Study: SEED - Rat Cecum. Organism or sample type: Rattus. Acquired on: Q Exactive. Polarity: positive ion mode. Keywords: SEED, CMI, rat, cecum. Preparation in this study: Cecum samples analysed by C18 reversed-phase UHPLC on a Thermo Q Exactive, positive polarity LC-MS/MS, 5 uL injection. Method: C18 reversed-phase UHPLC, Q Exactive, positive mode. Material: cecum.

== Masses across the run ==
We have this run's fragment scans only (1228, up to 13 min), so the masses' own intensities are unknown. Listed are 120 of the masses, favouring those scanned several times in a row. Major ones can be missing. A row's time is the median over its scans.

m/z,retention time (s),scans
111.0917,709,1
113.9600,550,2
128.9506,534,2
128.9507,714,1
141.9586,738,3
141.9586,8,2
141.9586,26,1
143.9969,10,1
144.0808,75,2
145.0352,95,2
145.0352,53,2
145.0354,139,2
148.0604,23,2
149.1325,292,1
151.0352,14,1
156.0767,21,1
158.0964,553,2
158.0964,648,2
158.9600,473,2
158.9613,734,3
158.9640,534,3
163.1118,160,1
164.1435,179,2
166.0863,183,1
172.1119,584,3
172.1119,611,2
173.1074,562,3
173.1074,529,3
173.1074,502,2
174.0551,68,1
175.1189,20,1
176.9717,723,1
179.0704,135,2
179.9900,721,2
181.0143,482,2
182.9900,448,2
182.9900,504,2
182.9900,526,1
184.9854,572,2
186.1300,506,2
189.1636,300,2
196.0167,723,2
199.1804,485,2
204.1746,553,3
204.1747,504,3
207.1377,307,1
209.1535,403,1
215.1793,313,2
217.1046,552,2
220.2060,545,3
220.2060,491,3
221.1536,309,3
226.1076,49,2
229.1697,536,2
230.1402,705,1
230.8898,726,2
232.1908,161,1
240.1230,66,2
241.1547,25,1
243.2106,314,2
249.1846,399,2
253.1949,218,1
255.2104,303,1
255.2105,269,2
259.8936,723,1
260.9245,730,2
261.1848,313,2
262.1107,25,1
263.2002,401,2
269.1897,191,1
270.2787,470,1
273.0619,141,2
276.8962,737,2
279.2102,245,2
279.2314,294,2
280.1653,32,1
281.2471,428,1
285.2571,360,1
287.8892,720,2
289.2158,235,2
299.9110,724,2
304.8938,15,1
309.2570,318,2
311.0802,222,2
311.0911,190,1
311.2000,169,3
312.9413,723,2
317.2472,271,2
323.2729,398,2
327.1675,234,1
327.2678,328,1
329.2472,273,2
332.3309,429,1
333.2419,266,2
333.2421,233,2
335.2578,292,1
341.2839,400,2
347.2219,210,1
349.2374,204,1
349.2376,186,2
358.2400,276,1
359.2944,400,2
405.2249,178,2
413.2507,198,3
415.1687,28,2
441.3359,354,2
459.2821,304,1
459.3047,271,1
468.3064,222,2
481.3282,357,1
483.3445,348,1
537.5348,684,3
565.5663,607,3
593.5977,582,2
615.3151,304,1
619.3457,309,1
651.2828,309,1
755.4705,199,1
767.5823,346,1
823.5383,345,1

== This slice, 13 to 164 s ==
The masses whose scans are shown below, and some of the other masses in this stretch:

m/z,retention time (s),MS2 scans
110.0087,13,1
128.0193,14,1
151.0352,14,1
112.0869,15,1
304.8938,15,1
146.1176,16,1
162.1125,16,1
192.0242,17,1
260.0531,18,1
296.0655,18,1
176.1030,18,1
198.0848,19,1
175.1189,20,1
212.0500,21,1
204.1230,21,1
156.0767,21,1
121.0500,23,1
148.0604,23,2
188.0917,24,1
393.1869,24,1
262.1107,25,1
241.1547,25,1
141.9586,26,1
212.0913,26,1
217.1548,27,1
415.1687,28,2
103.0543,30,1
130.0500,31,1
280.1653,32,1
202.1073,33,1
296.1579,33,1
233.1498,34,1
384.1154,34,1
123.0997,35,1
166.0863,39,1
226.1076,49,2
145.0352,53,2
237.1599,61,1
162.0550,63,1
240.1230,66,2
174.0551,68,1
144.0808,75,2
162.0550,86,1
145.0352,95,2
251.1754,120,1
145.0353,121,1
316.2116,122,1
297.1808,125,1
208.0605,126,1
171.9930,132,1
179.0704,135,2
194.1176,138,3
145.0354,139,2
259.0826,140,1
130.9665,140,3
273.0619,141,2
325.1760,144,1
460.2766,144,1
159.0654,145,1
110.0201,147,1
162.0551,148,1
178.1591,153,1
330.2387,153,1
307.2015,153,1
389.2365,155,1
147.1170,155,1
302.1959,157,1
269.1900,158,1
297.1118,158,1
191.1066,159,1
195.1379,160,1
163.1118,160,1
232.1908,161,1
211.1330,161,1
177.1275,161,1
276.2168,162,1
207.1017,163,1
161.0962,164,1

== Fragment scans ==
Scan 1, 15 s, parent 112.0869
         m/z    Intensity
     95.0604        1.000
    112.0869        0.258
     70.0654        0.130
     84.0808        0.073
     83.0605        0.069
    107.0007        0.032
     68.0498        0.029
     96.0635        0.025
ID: Mass differences fit NH3 to 95.0604. Fragments: 95.0604 C5H7N2+, 83.0605 C4H7N2+, 70.0654 C4H8N+. [M+H]+ of C5H9N3, probably Histamine, NCCc1c[nH]cn1.
Structure candidates for C5H9N3 [M+H]+, most likely first: Histamine, NCCc1c[nH]cn1, p=0.80 | not listed, p=0.20

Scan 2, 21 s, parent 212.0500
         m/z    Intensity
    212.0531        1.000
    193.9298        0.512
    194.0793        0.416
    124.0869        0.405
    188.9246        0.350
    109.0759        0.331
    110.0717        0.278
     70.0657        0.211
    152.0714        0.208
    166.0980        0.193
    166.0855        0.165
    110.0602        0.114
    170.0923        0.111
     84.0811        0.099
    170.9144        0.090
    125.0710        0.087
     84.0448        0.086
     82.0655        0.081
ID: By mass alone: 125.0710 C6H9N2O+, 124.0869 C6H10N3+, 110.0602 C6H8NO+, 109.0759 C6H9N2+, 70.0657 C4H8N+.

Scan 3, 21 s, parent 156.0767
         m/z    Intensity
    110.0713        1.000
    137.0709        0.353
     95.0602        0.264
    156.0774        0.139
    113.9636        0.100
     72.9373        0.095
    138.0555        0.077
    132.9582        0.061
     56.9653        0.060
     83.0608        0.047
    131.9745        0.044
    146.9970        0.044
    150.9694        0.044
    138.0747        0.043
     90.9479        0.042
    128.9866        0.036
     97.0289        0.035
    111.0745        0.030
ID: Ion formula C6H10N3O2+; adduct and structure open. Likely class: Carboxylic acids and derivatives. May be an in-source fragment.

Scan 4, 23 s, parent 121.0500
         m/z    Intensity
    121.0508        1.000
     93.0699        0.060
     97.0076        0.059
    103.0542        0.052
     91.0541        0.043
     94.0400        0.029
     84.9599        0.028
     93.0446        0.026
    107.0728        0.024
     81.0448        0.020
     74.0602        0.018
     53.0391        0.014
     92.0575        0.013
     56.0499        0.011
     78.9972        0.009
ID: Mass differences fit HCN to 94.0400. By mass alone: 94.0400 C4H4N3+, 93.0446 C5H5N2+, 56.0499 C3H6N+, 53.0391 C4H5+.

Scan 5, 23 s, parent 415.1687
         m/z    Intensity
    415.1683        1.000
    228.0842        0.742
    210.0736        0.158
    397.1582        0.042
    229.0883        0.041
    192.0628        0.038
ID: C16H28N2NaO9+; most likely C16H28N2O9 as [M+Na]+. No structure assigned. Likely class: Organooxygen compounds.
Structure candidates for C16H28N2O9 [M+Na]+, most likely first: alpha-FucpNAc-(1->3)-FucpNAc, CC(=O)NC1C(OC2C(O)C(C)OC(O)C2NC(C)=O)OC(C)C(O)C1O, p=0.24 | CC(=O)NC1C(C)OC(OC2C(O)C(O)OC(C)C2NC(C)=O)C(O)C1O, p=0.07 | CC(=O)NC1CC(O)C(CO)OC1OC1C(CO)OCC(NC(C)=O)C1O, p=0.03 | not listed, p=0.66

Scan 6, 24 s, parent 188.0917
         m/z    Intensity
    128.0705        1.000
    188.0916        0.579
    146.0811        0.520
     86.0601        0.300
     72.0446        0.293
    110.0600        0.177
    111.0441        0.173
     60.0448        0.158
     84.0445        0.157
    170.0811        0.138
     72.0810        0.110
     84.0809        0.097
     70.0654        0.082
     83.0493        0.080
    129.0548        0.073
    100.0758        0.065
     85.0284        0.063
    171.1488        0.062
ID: Ion formula C8H14NO4+; adduct and structure open.

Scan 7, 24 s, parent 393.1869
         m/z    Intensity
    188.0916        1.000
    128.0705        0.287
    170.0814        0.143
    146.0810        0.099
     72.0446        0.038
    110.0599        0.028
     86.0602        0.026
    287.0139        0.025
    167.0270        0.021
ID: Appears at about the same time as scan 5, and together they fit one molecule, C16H28N2O9, as [M+Na]+ there and [M+H]+ here. The ion is then C16H29N2O9+.
Structure candidates for C16H28N2O9 [M+H]+, most likely first: CC(=O)NC1C(O)C(C)OC(OC2C(O)C(C)OC(O)C2NC(C)=O)C1O (in silico), p=0.11 | alpha-FucpNAc-(1->3)-FucpNAc, CC(=O)NC1C(OC2C(O)C(C)OC(O)C2NC(C)=O)OC(C)C(O)C1O, p=0.03 | not listed, p=0.86

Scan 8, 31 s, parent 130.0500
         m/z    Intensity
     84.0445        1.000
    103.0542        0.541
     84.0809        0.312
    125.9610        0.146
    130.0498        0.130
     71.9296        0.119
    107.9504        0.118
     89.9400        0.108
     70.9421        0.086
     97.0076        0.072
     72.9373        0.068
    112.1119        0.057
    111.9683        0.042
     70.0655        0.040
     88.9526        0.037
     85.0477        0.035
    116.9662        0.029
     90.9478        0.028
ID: Mass differences fit CH2O2 to 84.0445. Tentatively Pyroglutamic acid, O=C1CCC(C(=O)O)N1 (C5H7NO3, [M+H]+). Much of the strong signal is not assigned to this ion.

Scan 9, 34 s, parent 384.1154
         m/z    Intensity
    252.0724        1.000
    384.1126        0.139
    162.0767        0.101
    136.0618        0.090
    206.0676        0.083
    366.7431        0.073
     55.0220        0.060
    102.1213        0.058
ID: Assigned product ions: 252.0724 C9H10N5O4+, 206.0676 C8H8N5O2+, 136.0618 C5H6N5+. Best structure, with high confidence: S-N6-succinyladenosine, O=C(O)CC(Nc1ncnc2c1ncn2C1OC(CO)C(O)C1O)C(=O)O (C14H17N5O8, [M+H]+).
Structure candidates for C14H17N5O8 [M+H]+, most likely first: S-N6-succinyladenosine, O=C(O)CC(Nc1ncnc2c1ncn2C1OC(CO)C(O)C1O)C(=O)O, p=0.92 | not listed, p=0.08

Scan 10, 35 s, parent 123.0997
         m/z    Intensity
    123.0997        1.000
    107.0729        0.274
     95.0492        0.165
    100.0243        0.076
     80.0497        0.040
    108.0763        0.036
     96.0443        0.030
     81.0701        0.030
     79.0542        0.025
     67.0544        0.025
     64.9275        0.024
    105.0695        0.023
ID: Best ion formula, uncertain: C8H12N+. The selected precursor is its M+1 isotope peak.

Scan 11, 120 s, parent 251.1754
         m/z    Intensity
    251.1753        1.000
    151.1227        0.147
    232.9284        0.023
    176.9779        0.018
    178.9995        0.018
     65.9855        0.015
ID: Ion formula C14H23N2O2+; adduct and structure open.

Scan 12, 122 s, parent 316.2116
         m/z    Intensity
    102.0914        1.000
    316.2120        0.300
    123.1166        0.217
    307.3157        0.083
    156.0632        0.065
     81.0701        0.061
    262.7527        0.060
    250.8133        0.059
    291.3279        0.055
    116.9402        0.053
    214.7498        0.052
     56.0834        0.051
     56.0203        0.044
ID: C16H30NO5+; most likely C16H29NO5 as [M+H]+. No structure assigned. A better scan would help confirm this.

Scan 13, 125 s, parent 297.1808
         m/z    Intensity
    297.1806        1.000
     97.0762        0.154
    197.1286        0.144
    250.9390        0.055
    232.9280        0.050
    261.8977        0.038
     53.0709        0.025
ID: Best ion formula, uncertain: C15H25N2O4+.

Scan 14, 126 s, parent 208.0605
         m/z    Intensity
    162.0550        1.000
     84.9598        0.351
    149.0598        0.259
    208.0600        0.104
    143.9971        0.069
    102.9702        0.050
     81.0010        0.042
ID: Mass differences fit CH2O2 to 162.0550. C10H10NO4+; most likely C10H9NO4 as [M+H]+. No structure assigned.

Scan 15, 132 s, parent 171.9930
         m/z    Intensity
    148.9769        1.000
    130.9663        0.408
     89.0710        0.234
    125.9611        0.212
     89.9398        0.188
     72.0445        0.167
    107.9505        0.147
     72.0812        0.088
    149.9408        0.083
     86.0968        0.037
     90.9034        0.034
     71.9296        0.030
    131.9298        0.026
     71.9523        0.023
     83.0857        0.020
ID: Likely inorganic or metal-containing ion.

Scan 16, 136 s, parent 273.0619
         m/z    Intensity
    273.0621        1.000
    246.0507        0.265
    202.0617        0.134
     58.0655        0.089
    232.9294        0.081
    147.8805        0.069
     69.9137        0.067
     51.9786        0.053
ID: Mass differences fit HCN to 246.0507. Assigned product ions: 246.0507 C11H8N3O4+, 202.0617 C10H8N3O2+. Best ion formula, uncertain: C12H9N4O4+. Likely class: Pteridines and derivatives.
Structure candidates for C12H8N4O4 [M+H]+, most likely first: 5-methyl-[1,3]benzodioxolo[5,6-g]pteridine-7,9-dione, Cn1c2nc(=O)[nH]c(=O)c-2nc2cc3c(cc21)OCO3, p=0.18 | 7-methyl-2,4-dioxo-1H-benzo[g]pteridine-8-carboxylic acid, Cc1cc2nc3c(=O)[nH]c(=O)[nH]c3nc2cc1C(=O)O, p=0.08 | 8-methyl-2,4-dioxo-1H-benzo[g]pteridine-7-carboxylic acid, Cc1cc2nc3[nH]c(=O)[nH]c(=O)c3nc2cc1C(=O)O, p=0.05 | not listed, p=0.69

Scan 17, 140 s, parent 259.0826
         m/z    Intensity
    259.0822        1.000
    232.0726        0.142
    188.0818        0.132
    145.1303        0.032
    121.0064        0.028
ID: Mass differences fit HCN to 232.0726. C12H11N4O3+; most likely C12H10N4O3 as [M+H]+. No structure assigned. A better scan would help confirm this.
Structure candidates for C12H10N4O3 [M+H]+, most likely first: 8-methoxy-7-methyl-1H-benzo[g]pteridine-2,4-dione, COc1cc2nc3[nH]c(=O)[nH]c(=O)c3nc2cc1C, p=0.09 | 11-hydroxylumichrome, Cc1cc2nc3[nH]c(=O)[nH]c(=O)c3nc2cc1CO, p=0.06 | not listed, p=0.85

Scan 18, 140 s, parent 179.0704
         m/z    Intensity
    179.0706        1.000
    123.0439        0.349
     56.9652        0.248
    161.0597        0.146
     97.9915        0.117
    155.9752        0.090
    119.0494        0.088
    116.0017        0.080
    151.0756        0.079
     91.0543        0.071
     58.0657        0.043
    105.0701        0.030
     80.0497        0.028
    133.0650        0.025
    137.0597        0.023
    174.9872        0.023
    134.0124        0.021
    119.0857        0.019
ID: Mass differences fit H2O to 161.0597, CO to 151.0756, C2H4O2 to 119.0494. Peaks explained: 161.0597 C10H9O2+, 151.0756 C9H11O2+, 123.0439 C7H7O2+, 119.0494 C8H7O+, 105.0701 C8H9+, 91.0543 C7H7+. C10H11O3+; most likely C10H10O3 as [M+H]+. No structure assigned.
Structure candidates for C10H10O3 [M+H]+, most likely first: 5,6-dihydroxy-2-methyl-2,3-dihydroinden-1-one, CC1Cc2cc(O)c(O)cc2C1=O, p=0.09 | Coniferyl aldehyde, COc1cc(C=CC=O)ccc1O, p=0.05 | not listed, p=0.86

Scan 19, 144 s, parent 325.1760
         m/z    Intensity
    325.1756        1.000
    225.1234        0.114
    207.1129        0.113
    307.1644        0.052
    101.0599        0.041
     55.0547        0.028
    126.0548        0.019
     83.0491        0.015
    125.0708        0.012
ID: Mass differences fit H2O to 307.1644. Best ion formula, uncertain: C16H25N2O5+. A better scan would help confirm this.

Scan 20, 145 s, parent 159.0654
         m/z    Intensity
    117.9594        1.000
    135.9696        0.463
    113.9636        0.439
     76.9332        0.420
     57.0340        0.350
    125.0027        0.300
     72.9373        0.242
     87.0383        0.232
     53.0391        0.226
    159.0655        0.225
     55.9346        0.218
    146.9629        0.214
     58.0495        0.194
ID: Best ion formula, uncertain: C7H11O4+. A better scan would help confirm this.

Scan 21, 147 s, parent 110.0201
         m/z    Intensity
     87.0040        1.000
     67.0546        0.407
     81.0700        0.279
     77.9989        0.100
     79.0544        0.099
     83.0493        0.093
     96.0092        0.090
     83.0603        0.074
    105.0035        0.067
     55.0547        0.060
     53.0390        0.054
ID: Likely inorganic or metal-containing ion. A better scan would help confirm this.

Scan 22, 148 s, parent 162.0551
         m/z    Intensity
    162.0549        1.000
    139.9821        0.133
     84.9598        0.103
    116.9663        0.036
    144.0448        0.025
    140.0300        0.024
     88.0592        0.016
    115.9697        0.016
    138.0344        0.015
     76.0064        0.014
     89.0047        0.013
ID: Mass differences fit H2O to 144.0448. Best ion formula, uncertain: C9H8NO2+.

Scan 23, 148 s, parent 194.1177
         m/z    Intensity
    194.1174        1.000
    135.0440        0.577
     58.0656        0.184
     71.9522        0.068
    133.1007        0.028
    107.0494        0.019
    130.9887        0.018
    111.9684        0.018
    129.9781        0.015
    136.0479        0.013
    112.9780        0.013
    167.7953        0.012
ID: Mass differences fit C3H9N to 135.0440. Tentatively (4-carboxyphenyl)methyl-trimethylazanium, C[N+](C)(C)Cc1ccc(C(=O)O)cc1 (C11H16NO2, [M]+).
Structure candidates for C11H16NO2 [M]+, most likely first: (4-carboxyphenyl)methyl-trimethylazanium, C[N+](C)(C)Cc1ccc(C(=O)O)cc1, p=0.57 | (3-carboxyphenyl)methyl-trimethylazanium, C[N+](C)(C)Cc1cccc(C(=O)O)c1, p=0.06 | not listed, p=0.37

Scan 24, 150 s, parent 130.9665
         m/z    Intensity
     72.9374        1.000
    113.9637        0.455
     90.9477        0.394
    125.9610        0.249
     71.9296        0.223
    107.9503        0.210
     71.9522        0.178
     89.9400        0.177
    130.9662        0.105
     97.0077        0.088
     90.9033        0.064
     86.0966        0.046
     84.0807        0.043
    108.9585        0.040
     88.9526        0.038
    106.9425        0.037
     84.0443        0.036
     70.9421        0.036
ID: Likely inorganic or metal-containing ion.

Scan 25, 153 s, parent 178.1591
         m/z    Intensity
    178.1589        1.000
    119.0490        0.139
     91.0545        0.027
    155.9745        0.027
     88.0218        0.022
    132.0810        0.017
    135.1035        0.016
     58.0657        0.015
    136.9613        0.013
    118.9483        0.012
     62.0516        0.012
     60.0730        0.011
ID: Peaks explained: 91.0545 C7H7+, 58.0657 C3H8N+. Best ion formula, uncertain: C12H20N+.

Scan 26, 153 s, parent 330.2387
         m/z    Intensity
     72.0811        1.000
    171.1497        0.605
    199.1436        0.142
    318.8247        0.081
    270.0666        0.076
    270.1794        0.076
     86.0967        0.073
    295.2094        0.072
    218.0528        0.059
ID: Assigned product ions: 199.1436 C10H19N2O2+, 171.1497 C9H19N2O+, 86.0967 C5H12N+, 72.0811 C4H10N+. C16H32N3O4+; most likely C16H31N3O4 as [M+H]+. No structure assigned.
Structure candidates for C16H31N3O4 [M+H]+, most likely first: Val-Val-Leu, CC(C)CC(NC(=O)C(NC(=O)C(N)C(C)C)C(C)C)C(=O)O, p=0.29 | Val-Val-Ile, CCC(C)C(NC(=O)C(NC(=O)C(N)C(C)C)C(C)C)C(=O)O, p=0.18 | not listed, p=0.53

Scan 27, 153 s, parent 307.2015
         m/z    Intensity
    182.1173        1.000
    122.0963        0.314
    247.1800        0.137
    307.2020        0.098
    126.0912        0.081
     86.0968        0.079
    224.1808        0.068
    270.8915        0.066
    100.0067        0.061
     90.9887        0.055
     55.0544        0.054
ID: Mass differences fit C2H4O2 to 247.1800. C17H27N2O3+; most likely C17H26N2O3 as [M+H]+. No structure assigned.

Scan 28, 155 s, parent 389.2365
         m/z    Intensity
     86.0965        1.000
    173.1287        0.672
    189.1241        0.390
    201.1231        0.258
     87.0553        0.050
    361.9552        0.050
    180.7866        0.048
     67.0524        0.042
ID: By mass alone: 173.1287 C8H17N2O2+, 86.0965 C5H12N+.

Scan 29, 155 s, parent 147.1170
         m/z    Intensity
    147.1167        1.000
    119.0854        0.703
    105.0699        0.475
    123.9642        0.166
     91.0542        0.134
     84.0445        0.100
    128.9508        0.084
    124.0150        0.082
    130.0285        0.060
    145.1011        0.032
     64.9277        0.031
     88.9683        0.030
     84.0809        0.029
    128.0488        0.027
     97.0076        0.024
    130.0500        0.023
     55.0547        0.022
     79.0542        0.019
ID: Mass differences fit C2H4 to 119.0854, C3H6 to 105.0699, C4H8 to 91.0542. Best ion formula, uncertain: C11H15+. A better scan would help confirm this.

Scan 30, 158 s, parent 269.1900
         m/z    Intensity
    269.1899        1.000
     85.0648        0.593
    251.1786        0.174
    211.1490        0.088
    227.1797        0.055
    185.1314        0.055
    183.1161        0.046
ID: Assigned ions: 251.1786 C19H23+, 227.1797 C17H23+, 211.1490 C16H19+, 183.1161 C14H15+, 85.0648 C5H9O+. Ion formula C19H25O+; adduct and structure open.

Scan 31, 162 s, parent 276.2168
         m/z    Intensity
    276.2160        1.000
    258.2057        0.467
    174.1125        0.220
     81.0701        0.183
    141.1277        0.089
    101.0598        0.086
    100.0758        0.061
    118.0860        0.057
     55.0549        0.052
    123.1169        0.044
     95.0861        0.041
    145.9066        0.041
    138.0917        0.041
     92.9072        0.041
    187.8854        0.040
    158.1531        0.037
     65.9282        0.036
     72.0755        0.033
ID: C14H30NO4+; most likely C14H29NO4 as [M+H]+. No structure assigned.

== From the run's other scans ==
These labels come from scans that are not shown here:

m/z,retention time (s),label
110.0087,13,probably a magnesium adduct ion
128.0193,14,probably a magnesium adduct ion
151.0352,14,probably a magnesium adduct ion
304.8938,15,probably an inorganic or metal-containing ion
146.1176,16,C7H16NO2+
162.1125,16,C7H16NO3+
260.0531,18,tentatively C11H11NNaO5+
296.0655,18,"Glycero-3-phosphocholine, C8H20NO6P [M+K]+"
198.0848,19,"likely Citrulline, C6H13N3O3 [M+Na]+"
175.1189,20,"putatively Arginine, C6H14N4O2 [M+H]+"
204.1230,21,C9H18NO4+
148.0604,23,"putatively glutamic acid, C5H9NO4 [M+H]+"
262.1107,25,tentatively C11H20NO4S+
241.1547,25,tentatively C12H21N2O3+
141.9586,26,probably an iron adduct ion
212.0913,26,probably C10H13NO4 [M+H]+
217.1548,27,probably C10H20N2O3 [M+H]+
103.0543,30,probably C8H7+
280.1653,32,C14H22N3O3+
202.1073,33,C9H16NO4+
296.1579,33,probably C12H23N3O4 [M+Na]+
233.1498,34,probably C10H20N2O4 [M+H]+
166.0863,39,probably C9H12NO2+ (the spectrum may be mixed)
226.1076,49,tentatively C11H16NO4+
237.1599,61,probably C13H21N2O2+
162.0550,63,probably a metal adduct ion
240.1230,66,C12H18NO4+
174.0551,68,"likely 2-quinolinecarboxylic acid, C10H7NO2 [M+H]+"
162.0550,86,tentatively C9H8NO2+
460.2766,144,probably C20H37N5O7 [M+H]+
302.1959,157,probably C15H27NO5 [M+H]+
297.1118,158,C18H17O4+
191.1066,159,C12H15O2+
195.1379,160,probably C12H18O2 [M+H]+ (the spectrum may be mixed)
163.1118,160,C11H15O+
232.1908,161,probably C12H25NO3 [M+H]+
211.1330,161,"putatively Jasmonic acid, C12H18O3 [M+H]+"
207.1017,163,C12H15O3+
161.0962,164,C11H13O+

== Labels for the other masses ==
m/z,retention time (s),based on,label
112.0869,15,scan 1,"likely Histamine, C5H9N3 [M+H]+"
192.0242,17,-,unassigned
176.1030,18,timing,probably [M+H]+ of the molecule that gives 198.0848 (likely Citrulline)
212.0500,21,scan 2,unassigned
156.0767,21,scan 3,C6H10N3O2+
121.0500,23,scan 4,unassigned
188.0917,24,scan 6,C8H14NO4+
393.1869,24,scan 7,probably C16H28N2O9 [M+H]+
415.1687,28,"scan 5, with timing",probably [M+Na]+ of the molecule that gives 393.1869 (C16H28N2O9)
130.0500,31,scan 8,"tentatively Pyroglutamic acid, C5H7NO3 [M+H]+ (the spectrum may be mixed)"
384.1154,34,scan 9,"S-N6-succinyladenosine, C14H17N5O8 [M+H]+"
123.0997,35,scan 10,perhaps an isotope peak of C8H12N+
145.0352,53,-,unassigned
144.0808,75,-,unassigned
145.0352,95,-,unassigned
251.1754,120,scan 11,C14H23N2O2+
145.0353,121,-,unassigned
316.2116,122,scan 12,probably C16H29NO5 [M+H]+
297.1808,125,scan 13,tentatively C15H25N2O4+
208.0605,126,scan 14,probably C10H9NO4 [M+H]+
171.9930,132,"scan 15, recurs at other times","probably an inorganic or metal-containing ion (perhaps background, or a peak's tail)"
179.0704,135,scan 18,probably C10H10O3 [M+H]+
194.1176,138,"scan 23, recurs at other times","tentatively (4-carboxyphenyl)methyl-trimethylazanium, C11H16NO2 [M]+, usually a lab contaminant (perhaps background, or a peak's tail)"
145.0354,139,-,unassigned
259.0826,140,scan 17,probably C12H10N4O3 [M+H]+
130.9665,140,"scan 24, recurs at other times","probably an inorganic or metal-containing ion (perhaps background, or a peak's tail)"
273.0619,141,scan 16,tentatively C12H9N4O4+
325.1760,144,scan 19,tentatively C16H25N2O5+
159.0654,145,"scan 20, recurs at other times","tentatively C7H11O4+ (perhaps background, or a peak's tail)"
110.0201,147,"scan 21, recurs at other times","probably an inorganic or metal-containing ion (perhaps background, or a peak's tail)"
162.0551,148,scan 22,tentatively C9H8NO2+
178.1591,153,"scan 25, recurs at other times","tentatively C12H20N+ (perhaps background, or a peak's tail)"
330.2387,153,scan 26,probably C16H31N3O4 [M+H]+
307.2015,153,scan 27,probably C17H26N2O3 [M+H]+
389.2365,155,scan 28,unassigned
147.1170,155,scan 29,tentatively C11H15+
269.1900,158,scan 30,C19H25O+
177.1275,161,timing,probably [M+H-H2O]+ of the molecule that gives 195.1379 (C12H18O2)
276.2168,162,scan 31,probably C14H29NO4 [M+H]+

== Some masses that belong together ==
- At 19 s, 2 masses probably come from one molecule, likely Citrulline (C6H13N3O3): 198.0848 [M+Na]+ and 176.1030 [M+H]+.
- At 24 s, 2 masses probably come from one molecule, C16H28N2O9: 393.1869 [M+H]+ and 415.1687 [M+Na]+.
- At 160 s, 2 masses probably come from one molecule, C12H18O2: 195.1379 [M+H]+ and 177.1275 [M+H-H2O]+.